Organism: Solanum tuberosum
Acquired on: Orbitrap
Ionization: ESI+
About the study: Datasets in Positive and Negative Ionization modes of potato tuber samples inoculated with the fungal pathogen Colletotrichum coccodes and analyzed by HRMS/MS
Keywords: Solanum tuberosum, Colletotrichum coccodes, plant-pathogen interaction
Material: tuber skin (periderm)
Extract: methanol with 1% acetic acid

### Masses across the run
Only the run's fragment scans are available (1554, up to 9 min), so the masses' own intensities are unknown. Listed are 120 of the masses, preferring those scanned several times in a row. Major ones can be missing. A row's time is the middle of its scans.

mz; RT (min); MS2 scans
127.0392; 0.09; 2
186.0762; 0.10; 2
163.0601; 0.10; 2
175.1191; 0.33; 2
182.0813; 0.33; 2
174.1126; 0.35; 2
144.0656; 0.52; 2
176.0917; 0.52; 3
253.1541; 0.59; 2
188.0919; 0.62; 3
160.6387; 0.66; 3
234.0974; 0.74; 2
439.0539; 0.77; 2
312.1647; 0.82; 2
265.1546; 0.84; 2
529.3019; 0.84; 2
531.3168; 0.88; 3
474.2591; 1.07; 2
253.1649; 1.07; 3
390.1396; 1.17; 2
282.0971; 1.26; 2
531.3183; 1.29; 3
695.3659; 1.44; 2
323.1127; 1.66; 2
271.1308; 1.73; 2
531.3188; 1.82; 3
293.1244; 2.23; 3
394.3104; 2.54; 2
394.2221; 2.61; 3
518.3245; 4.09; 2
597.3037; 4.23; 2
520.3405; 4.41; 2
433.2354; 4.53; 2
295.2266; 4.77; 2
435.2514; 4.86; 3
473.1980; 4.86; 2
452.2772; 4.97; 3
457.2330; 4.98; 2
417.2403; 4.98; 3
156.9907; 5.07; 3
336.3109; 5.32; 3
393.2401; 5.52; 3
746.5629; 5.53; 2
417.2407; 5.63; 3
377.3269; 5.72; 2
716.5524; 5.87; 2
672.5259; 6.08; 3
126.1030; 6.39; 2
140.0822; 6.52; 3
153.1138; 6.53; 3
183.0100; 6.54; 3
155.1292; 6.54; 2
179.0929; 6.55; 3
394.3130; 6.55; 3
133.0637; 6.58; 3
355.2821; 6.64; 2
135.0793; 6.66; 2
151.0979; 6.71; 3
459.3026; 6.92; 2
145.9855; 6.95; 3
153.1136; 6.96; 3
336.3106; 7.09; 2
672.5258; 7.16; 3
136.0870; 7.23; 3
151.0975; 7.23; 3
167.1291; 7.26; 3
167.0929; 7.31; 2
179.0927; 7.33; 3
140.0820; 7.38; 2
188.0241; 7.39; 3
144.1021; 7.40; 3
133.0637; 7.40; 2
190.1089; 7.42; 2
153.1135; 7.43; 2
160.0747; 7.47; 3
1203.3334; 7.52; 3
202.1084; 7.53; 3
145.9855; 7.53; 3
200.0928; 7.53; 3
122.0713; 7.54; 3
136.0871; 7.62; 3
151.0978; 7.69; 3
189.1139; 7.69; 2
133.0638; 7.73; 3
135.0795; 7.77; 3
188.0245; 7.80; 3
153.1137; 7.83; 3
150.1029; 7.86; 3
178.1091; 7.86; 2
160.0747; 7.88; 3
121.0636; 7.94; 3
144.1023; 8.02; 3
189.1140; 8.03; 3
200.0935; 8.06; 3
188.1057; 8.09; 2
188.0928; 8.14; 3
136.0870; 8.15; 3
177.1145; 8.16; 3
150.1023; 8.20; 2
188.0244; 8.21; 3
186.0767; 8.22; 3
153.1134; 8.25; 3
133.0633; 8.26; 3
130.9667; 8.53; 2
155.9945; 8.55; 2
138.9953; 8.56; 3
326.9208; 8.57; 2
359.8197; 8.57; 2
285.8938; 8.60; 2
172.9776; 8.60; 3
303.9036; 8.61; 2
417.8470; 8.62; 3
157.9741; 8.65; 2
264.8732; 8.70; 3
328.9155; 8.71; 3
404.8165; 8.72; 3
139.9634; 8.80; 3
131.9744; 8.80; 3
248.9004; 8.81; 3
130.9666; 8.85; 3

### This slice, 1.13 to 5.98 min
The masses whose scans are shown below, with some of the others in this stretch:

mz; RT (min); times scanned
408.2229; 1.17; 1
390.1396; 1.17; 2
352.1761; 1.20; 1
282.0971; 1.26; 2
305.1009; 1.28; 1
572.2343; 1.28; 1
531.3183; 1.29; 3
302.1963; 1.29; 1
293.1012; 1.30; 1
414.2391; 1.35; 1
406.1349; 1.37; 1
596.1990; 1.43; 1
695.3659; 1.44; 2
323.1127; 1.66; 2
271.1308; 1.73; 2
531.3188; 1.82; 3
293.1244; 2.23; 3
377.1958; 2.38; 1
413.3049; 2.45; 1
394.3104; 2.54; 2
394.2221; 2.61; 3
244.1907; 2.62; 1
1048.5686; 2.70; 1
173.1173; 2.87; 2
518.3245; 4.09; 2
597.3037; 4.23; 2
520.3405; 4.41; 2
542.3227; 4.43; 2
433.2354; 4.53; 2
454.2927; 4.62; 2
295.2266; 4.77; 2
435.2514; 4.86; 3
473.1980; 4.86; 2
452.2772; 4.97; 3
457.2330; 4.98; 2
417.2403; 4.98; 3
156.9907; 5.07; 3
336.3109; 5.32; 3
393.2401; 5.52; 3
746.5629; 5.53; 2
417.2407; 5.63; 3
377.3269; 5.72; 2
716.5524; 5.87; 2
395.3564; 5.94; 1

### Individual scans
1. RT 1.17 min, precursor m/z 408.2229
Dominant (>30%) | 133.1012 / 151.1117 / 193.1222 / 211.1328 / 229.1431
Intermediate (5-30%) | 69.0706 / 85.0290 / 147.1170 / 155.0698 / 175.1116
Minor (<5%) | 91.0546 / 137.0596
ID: Level 3: related to the [M+NH4]+ ion of 12:4+3O fatty acyl hexoside, O=C(O)CC1CCC(=O)C1CC=CCCOC1OC(CO)C(O)C(O)C1O, with +H2 (+2.0157 Da). 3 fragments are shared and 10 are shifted. Ion C18H34NO9+, neutral C18H30O9. The link is tentative.
Peak assignments: 69.0706: C5H9+; 85.0290: C4H5O2+; 91.0546: C7H7+; 133.1012: C10H13+; 147.1170: C11H15+; 151.1117: C10H15O+; 175.1116: C12H15O+; 193.1222: C12H17O2+; 211.1328: C12H19O3+; 229.1431: C12H21O4+

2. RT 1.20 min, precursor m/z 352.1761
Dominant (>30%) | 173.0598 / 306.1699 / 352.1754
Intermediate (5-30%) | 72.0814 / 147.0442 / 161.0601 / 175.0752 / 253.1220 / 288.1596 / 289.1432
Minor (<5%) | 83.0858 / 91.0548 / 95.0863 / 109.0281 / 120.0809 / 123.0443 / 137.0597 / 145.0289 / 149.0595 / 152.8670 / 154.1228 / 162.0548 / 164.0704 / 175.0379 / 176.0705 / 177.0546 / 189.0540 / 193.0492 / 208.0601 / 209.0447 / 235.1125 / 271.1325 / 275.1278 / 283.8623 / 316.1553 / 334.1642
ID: Likely formula C18H25NO6 ([M+H]+, ion C18H26NO6+).
Peak assignments: 72.0814: C4H10N+; 83.0858: C6H11+; 91.0548: C7H7+; 95.0863: C7H11+; 109.0281: C6H5O2+; 120.0809: C8H10N+; 123.0443: C7H7O2+; 137.0597: C8H9O2+; 145.0289: C9H5O2+; 147.0442: C9H7O2+; 149.0595: C9H9O2+; 154.1228: C9H16NO+; 161.0601: C10H9O2+; 162.0548: C9H8NO2+; 164.0704: C9H10NO2+; 173.0598: C11H9O2+; 175.0752: C11H11O2+; 176.0705: C10H10NO2+; 177.0546: C10H9O3+; 193.0492: C10H9O4+; 208.0601: C10H10NO4+; 209.0447: C10H9O5+; 235.1125: C17H15O+; 253.1220: C17H17O2+; 271.1325: C17H19O3+; 275.1278: C16H19O4+ loss of C2H7NO2; 288.1596: C17H22NO3+ loss of CH2O2 + H2O; 289.1432: C17H21O4+ loss of CH5NO2; 306.1699: C17H24NO4+ loss of CH2O2; 316.1553: C18H22NO4+ loss of 2 H2O; 334.1642: C18H24NO5+ loss of H2O; 352.1754: precursor
Possible structures for C18H25NO6 [M+H]+ (probability): 15% O=C(O)CCCCCCCC1NC(C(=O)O)Cc2cc(O)c(O)cc21 (in silico); 85% none of these

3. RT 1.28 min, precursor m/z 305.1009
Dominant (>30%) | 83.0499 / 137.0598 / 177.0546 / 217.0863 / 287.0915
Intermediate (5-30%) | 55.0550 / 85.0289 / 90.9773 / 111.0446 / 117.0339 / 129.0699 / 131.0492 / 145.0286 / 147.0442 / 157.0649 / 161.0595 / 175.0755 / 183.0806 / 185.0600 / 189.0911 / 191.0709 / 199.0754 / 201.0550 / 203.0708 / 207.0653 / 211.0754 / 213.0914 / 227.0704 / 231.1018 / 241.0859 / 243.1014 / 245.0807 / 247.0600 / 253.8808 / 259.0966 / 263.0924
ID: Losses from the precursor: H2O to 287.0915, CH2O2 to 259.0966, CH2O2 + H2O to 241.0859, C2H2O3 to 231.1018. Ranked ion formulas (unconfirmed): C16H17O6+, score 0.90. The first would be C16H16O6 as [M+H]+. If C16H17O6+: peaks explained: 287.0915 C16H15O5+, 263.0924 C14H15O5+, 259.0966 C15H15O4+, 247.0600 C13H11O5+, 245.0807 C14H13O4+, 243.1014 C15H15O3+, 241.0859 C15H13O3+, 231.1018 C14H15O3+, 227.0704 C14H11O3+, 217.0863 C13H13O3+, 213.0914 C14H13O2+, 211.0754 C14H11O2+, 207.0653 C11H11O4+, 203.0708 C12H11O3+, 201.0550 C12H9O3+, 199.0754 C13H11O2+, 191.0709 C11H11O3+, 189.0911 C12H13O2+, 185.0600 C12H9O2+, 183.0806 C13H11O+, 177.0546 C10H9O3+, 175.0755 C11H11O2+, 161.0595 C10H9O2+, 157.0649 C11H9O+, 147.0442 C9H7O2+, 145.0286 C9H5O2+, 137.0598 C8H9O2+, 131.0492 C9H7O+, 129.0699 C10H9+, 117.0339 C8H5O+, 111.0446 C6H7O2+, 85.0289 C4H5O2+, 83.0499 C5H7O+, 55.0550 C4H7+.

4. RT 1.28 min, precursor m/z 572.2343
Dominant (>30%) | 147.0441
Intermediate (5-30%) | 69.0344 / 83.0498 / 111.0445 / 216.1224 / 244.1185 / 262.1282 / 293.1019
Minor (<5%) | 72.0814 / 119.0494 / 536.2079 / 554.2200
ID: Ion formula C26H38NO13+; adduct and structure open.
Peak assignments: 69.0344: C4H5O+; 72.0814: C4H10N+; 83.0498: C5H7O+; 111.0445: C6H7O2+; 119.0494: C8H7O+; 147.0441: C9H7O2+; 216.1224: C10H18NO4+; 244.1185: C11H18NO5+; 262.1282: C11H20NO6+; 293.1019: C15H17O6+

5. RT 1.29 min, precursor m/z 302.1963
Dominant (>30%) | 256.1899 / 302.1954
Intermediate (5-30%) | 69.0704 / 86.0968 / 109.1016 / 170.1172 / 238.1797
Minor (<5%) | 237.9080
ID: Likely formula C15H27NO5 ([M+H]+, ion C15H28NO5+).

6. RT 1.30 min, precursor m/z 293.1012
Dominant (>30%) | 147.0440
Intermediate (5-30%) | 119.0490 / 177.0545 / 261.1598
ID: Ion formula C15H17O6+; adduct and structure open. Possibly formed in the source.
Peak assignments: 119.0490: C8H7O+; 147.0440: C9H7O2+; 177.0545: C10H9O3+

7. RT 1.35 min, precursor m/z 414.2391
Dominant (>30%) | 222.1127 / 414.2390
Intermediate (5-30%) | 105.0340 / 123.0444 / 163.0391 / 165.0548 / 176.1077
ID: Likely formula C23H31N3O4 ([M+H]+, ion C23H32N3O4+). Class: Benzene and substituted derivatives.
Peak assignments: 105.0340: C7H5O+; 123.0444: C7H7O2+; 163.0391: C9H7O3+; 165.0548: C9H9O3+; 176.1077: C11H14NO+; 222.1127: C12H16NO3+; 414.2390: precursor
Possible structures for C23H31N3O4 [M+H]+ (probability): 20% O=C(CCc1ccc(O)c(O)c1)NCCCNCCCCNC(=O)c1ccccc1 (in silico); 80% none of these

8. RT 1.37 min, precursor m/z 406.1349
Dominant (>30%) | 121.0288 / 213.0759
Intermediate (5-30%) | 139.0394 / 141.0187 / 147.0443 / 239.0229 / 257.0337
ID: Likely formula C16H20O11 ([M+NH4]+, ion C16H24NO11+). Class: Organooxygen compounds.
Peak assignments: 121.0288: C7H5O2+; 139.0394: C7H7O3+; 141.0187: C6H5O4+; 147.0443: C9H7O2+; 213.0759: C10H13O5+; 257.0337: C13H7NO5+•

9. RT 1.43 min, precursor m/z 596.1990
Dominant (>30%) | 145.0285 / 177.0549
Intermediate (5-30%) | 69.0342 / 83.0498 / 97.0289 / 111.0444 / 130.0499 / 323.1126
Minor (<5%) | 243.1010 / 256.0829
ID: Ion formula C27H34NO14+; adduct and structure open.
Peak assignments: 69.0342: C4H5O+; 83.0498: C5H7O+; 97.0289: C5H5O2+; 111.0444: C6H7O2+; 130.0499: C5H8NO3+; 145.0285: C9H5O2+; 177.0549: C10H9O3+; 243.1010: C15H15O3+; 256.0829: C11H14NO6+; 323.1126: C16H19O7+

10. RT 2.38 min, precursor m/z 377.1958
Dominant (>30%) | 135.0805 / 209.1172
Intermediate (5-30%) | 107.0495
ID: Putatively Bisphenol A bis(2,3-dihydroxypropyl) ether (C21H28O6, [M+H]+): OC(CO)COc1ccc(C(C)(C)c2ccc(OCC(O)CO)cc2)cc1. Belongs to Benzenoids / Benzene and substituted derivatives.
Peak assignments: 107.0495: C7H7O+; 135.0805: C9H11O+; 209.1172: C12H17O3+ (*C(C)(C)c1ccc(OCC(O)CO)cc1)

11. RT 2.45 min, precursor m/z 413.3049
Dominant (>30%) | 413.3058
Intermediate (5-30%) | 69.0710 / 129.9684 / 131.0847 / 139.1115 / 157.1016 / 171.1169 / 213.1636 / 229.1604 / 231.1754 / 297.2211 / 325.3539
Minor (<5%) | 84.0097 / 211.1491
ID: Ion formula C27H41O3+; adduct and structure open. Class: Steroids and steroid derivatives.
Peak assignments: 69.0710: C5H9+; 139.1115: C9H15O+; 157.1016: C12H13+; 171.1169: C13H15+; 211.1491: C16H19+; 213.1636: C16H21+; 231.1754: C16H23O+; 297.2211: C21H29O+; 413.3058: precursor
Possible structures (probability): 14% Ruscogenin, CC1CCC2(OC1)OC1CC3C4CC=C5CC(O)CC(O)C5(C)C4CCC3(C)C1C2C as [M+H-H2O]+; 11% CC(=O)OC1CCC2(C)C(=CCC3C2CCC2(C)C3CC3CCCCC32C(C)=O)C1 as [M+H]+; 10% CC(=O)C1C(C2CCCCC2=O)CC2C3CC=C4CC(O)CCC4(C)C3CCC21C as [M+H]+; 5% Cryptogenin, CC(CO)CCC(=O)C(C)C1C(=O)CC2C3CC=C4CC(O)CCC4(C)C3CCC21C as [M+H-H2O]+; 60% none of these

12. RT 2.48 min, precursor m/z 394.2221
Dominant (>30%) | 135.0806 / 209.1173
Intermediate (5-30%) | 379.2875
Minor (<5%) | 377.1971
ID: Ion formula C21H32NO6+; adduct and structure open. Class: Benzene and substituted derivatives.
Peak assignments: 135.0806: C9H11O+; 209.1173: C12H17O3+; 377.1971: C21H29O6+ loss of NH3

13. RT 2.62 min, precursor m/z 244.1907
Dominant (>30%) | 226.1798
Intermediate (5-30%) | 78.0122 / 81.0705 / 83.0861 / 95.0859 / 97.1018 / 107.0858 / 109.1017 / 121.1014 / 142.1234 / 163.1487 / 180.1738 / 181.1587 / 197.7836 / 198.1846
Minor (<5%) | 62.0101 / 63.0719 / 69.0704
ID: Likely formula C13H25NO3 ([M+H]+, ion C13H26NO3+). Class: Fatty Acyls.
Peak assignments: 69.0704: C5H9+; 81.0705: C6H9+; 83.0861: C6H11+; 95.0859: C7H11+; 97.1018: C7H13+; 107.0858: C8H11+; 109.1017: C8H13+; 121.1014: C9H13+; 142.1234: C8H16NO+; 163.1487: C12H19+; 181.1587: C12H21O+ loss of CH5NO2; 226.1798: C13H24NO2+ loss of H2O
Possible structures for C13H25NO3 [M+H]+ (probability): 21% 13-amino-13-oxotridecanoic acid, NC(=O)CCCCCCCCCCCC(=O)O (in silico); 79% none of these

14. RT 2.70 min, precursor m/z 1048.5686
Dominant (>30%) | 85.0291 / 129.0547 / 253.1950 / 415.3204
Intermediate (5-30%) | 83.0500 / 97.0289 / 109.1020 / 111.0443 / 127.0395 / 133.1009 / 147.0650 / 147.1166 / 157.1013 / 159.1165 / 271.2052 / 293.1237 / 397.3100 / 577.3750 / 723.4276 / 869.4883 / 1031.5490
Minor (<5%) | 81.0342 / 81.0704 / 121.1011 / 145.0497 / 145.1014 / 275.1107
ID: [M+NH4]+ of C51H82O21: Pseudoprotodioscin, CC1=C(CCC(C)COC2OC(CO)C(O)C(O)C2O)OC2CC3C4CC=C5CC(OC6OC(CO)C(OC7OC(C)C(O)C(O)C7O)C(O)C6OC6OC(C)C(O)C(O)C6O)CCC5(C)C4CCC3(C)C12, or an isomer much like it. Class: Steroids and steroid derivatives.
Peak assignments: 81.0342: C5H5O+; 81.0704: C6H9+; 83.0500: C5H7O+; 85.0291: C4H5O2+; 97.0289: C5H5O2+; 109.1020: C8H13+; 111.0443: C6H7O2+; 121.1011: C9H13+; 127.0395: C6H7O3+; 129.0547: C6H9O3+; 133.1009: C10H13+; 145.0497: C6H9O4+; 145.1014: C11H13+; 147.0650: C6H11O4+; 147.1166: C11H15+; 157.1013: C12H13+; 159.1165: C12H15+; 253.1950: C19H25+; 271.2052: C19H27O+; 293.1237: C12H21O8+; 397.3100: C27H41O2+; 415.3204: C27H43O3+; 577.3750: C33H53O8+; 869.4883: C45H73O16+; 1031.5490: C51H83O21+ loss of NH3
Possible structures for C51H82O21 [M+NH4]+ (probability): 19% Pseudoprotodioscin, CC1=C(CCC(C)COC2OC(CO)C(O)C(O)C2O)OC2CC3C4CC=C5CC(OC6OC(CO)C(OC7OC(C)C(O)C(O)C7O)C(O)C6OC6OC(C)C(O)C(O)C6O)CCC5(C)C4CCC3(C)C12; 6% CC1=C(CCC(C)COC2OC(CO)C(O)C(O)C2O)OC2CC3C4CC=C5CC(OC6OC(CO)C(O)C(OC7OC(C)C(O)C(O)C7O)C6OC6OC(C)C(O)C(O)C6O)CCC5(C)C4CCC3(C)C12; 5% CC1=C(CCC(C)COC2C(O)OC(CO)C(O)C2O)OC2CC3C4CC=C5CC(OC6OC(CO)C(OC7OC(C)C(O)C(O)C7O)C(O)C6OC6OC(C)C(O)C(O)C6O)CCC5(C)C4CCC3(C)C12; 70% none of these

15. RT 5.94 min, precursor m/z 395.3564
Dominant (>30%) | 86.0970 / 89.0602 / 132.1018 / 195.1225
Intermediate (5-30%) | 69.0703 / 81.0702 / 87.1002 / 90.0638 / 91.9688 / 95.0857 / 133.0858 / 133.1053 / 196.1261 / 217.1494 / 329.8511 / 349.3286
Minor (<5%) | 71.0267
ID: Fragments with one fitting formula: 95.0857 C7H11+, 89.0602 C4H9O2+, 86.0970 C5H12N+, 81.0702 C6H9+, 69.0703 C5H9+. Often a marker: 89.0602 (polyethylene glycol unit), 86.0970 (leucine or isoleucine immonium); isomers are possible.

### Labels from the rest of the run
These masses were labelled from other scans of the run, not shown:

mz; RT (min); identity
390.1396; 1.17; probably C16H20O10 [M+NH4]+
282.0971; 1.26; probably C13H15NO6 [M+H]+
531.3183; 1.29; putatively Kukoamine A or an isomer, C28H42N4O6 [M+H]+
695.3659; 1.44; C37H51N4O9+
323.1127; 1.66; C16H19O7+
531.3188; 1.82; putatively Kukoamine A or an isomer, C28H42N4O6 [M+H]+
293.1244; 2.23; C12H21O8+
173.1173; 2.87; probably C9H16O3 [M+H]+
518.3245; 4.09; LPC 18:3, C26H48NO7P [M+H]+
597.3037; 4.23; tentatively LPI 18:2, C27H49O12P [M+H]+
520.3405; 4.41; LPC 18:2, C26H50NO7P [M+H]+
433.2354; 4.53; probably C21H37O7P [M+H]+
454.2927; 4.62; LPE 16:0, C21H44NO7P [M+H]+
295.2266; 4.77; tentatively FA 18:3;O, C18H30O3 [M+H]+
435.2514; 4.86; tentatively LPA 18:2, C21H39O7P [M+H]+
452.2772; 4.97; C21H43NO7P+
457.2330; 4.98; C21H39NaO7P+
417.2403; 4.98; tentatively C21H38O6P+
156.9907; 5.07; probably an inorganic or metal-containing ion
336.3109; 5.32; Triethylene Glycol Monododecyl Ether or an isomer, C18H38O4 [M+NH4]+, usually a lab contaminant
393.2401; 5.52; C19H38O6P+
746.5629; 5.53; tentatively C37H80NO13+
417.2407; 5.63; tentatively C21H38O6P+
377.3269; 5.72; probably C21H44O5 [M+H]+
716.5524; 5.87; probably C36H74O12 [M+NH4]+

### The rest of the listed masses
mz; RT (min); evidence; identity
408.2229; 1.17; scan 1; probably C18H30O9 [M+NH4]+
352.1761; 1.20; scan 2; probably C18H25NO6 [M+H]+
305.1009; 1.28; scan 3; unknown
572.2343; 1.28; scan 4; C26H38NO13+
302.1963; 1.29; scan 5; probably C15H27NO5 [M+H]+
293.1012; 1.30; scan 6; probably C15H17O6+
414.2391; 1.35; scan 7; probably C23H31N3O4 [M+H]+
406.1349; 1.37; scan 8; probably C16H20O11 [M+NH4]+
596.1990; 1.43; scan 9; C27H34NO14+
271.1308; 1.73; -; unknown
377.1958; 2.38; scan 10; putatively Bisphenol A bis(2,3-dihydroxypropyl) ether, C21H28O6 [M+H]+, usually a lab contaminant
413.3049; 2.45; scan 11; C27H41O3+
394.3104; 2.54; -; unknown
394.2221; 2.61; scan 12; C21H32NO6+
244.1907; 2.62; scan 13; probably C13H25NO3 [M+H]+
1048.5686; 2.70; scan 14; Pseudoprotodioscin or an isomer, C51H82O21 [M+NH4]+
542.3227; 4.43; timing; probably [M+Na]+ of the molecule that gives 520.3405 (LPC 18:2)
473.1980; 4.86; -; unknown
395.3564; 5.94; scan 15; unknown

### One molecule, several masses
- At 4.41 min, 2 masses probably come from one molecule, LPC 18:2 (C26H50NO7P): 520.3405 [M+H]+ and 542.3227 [M+Na]+.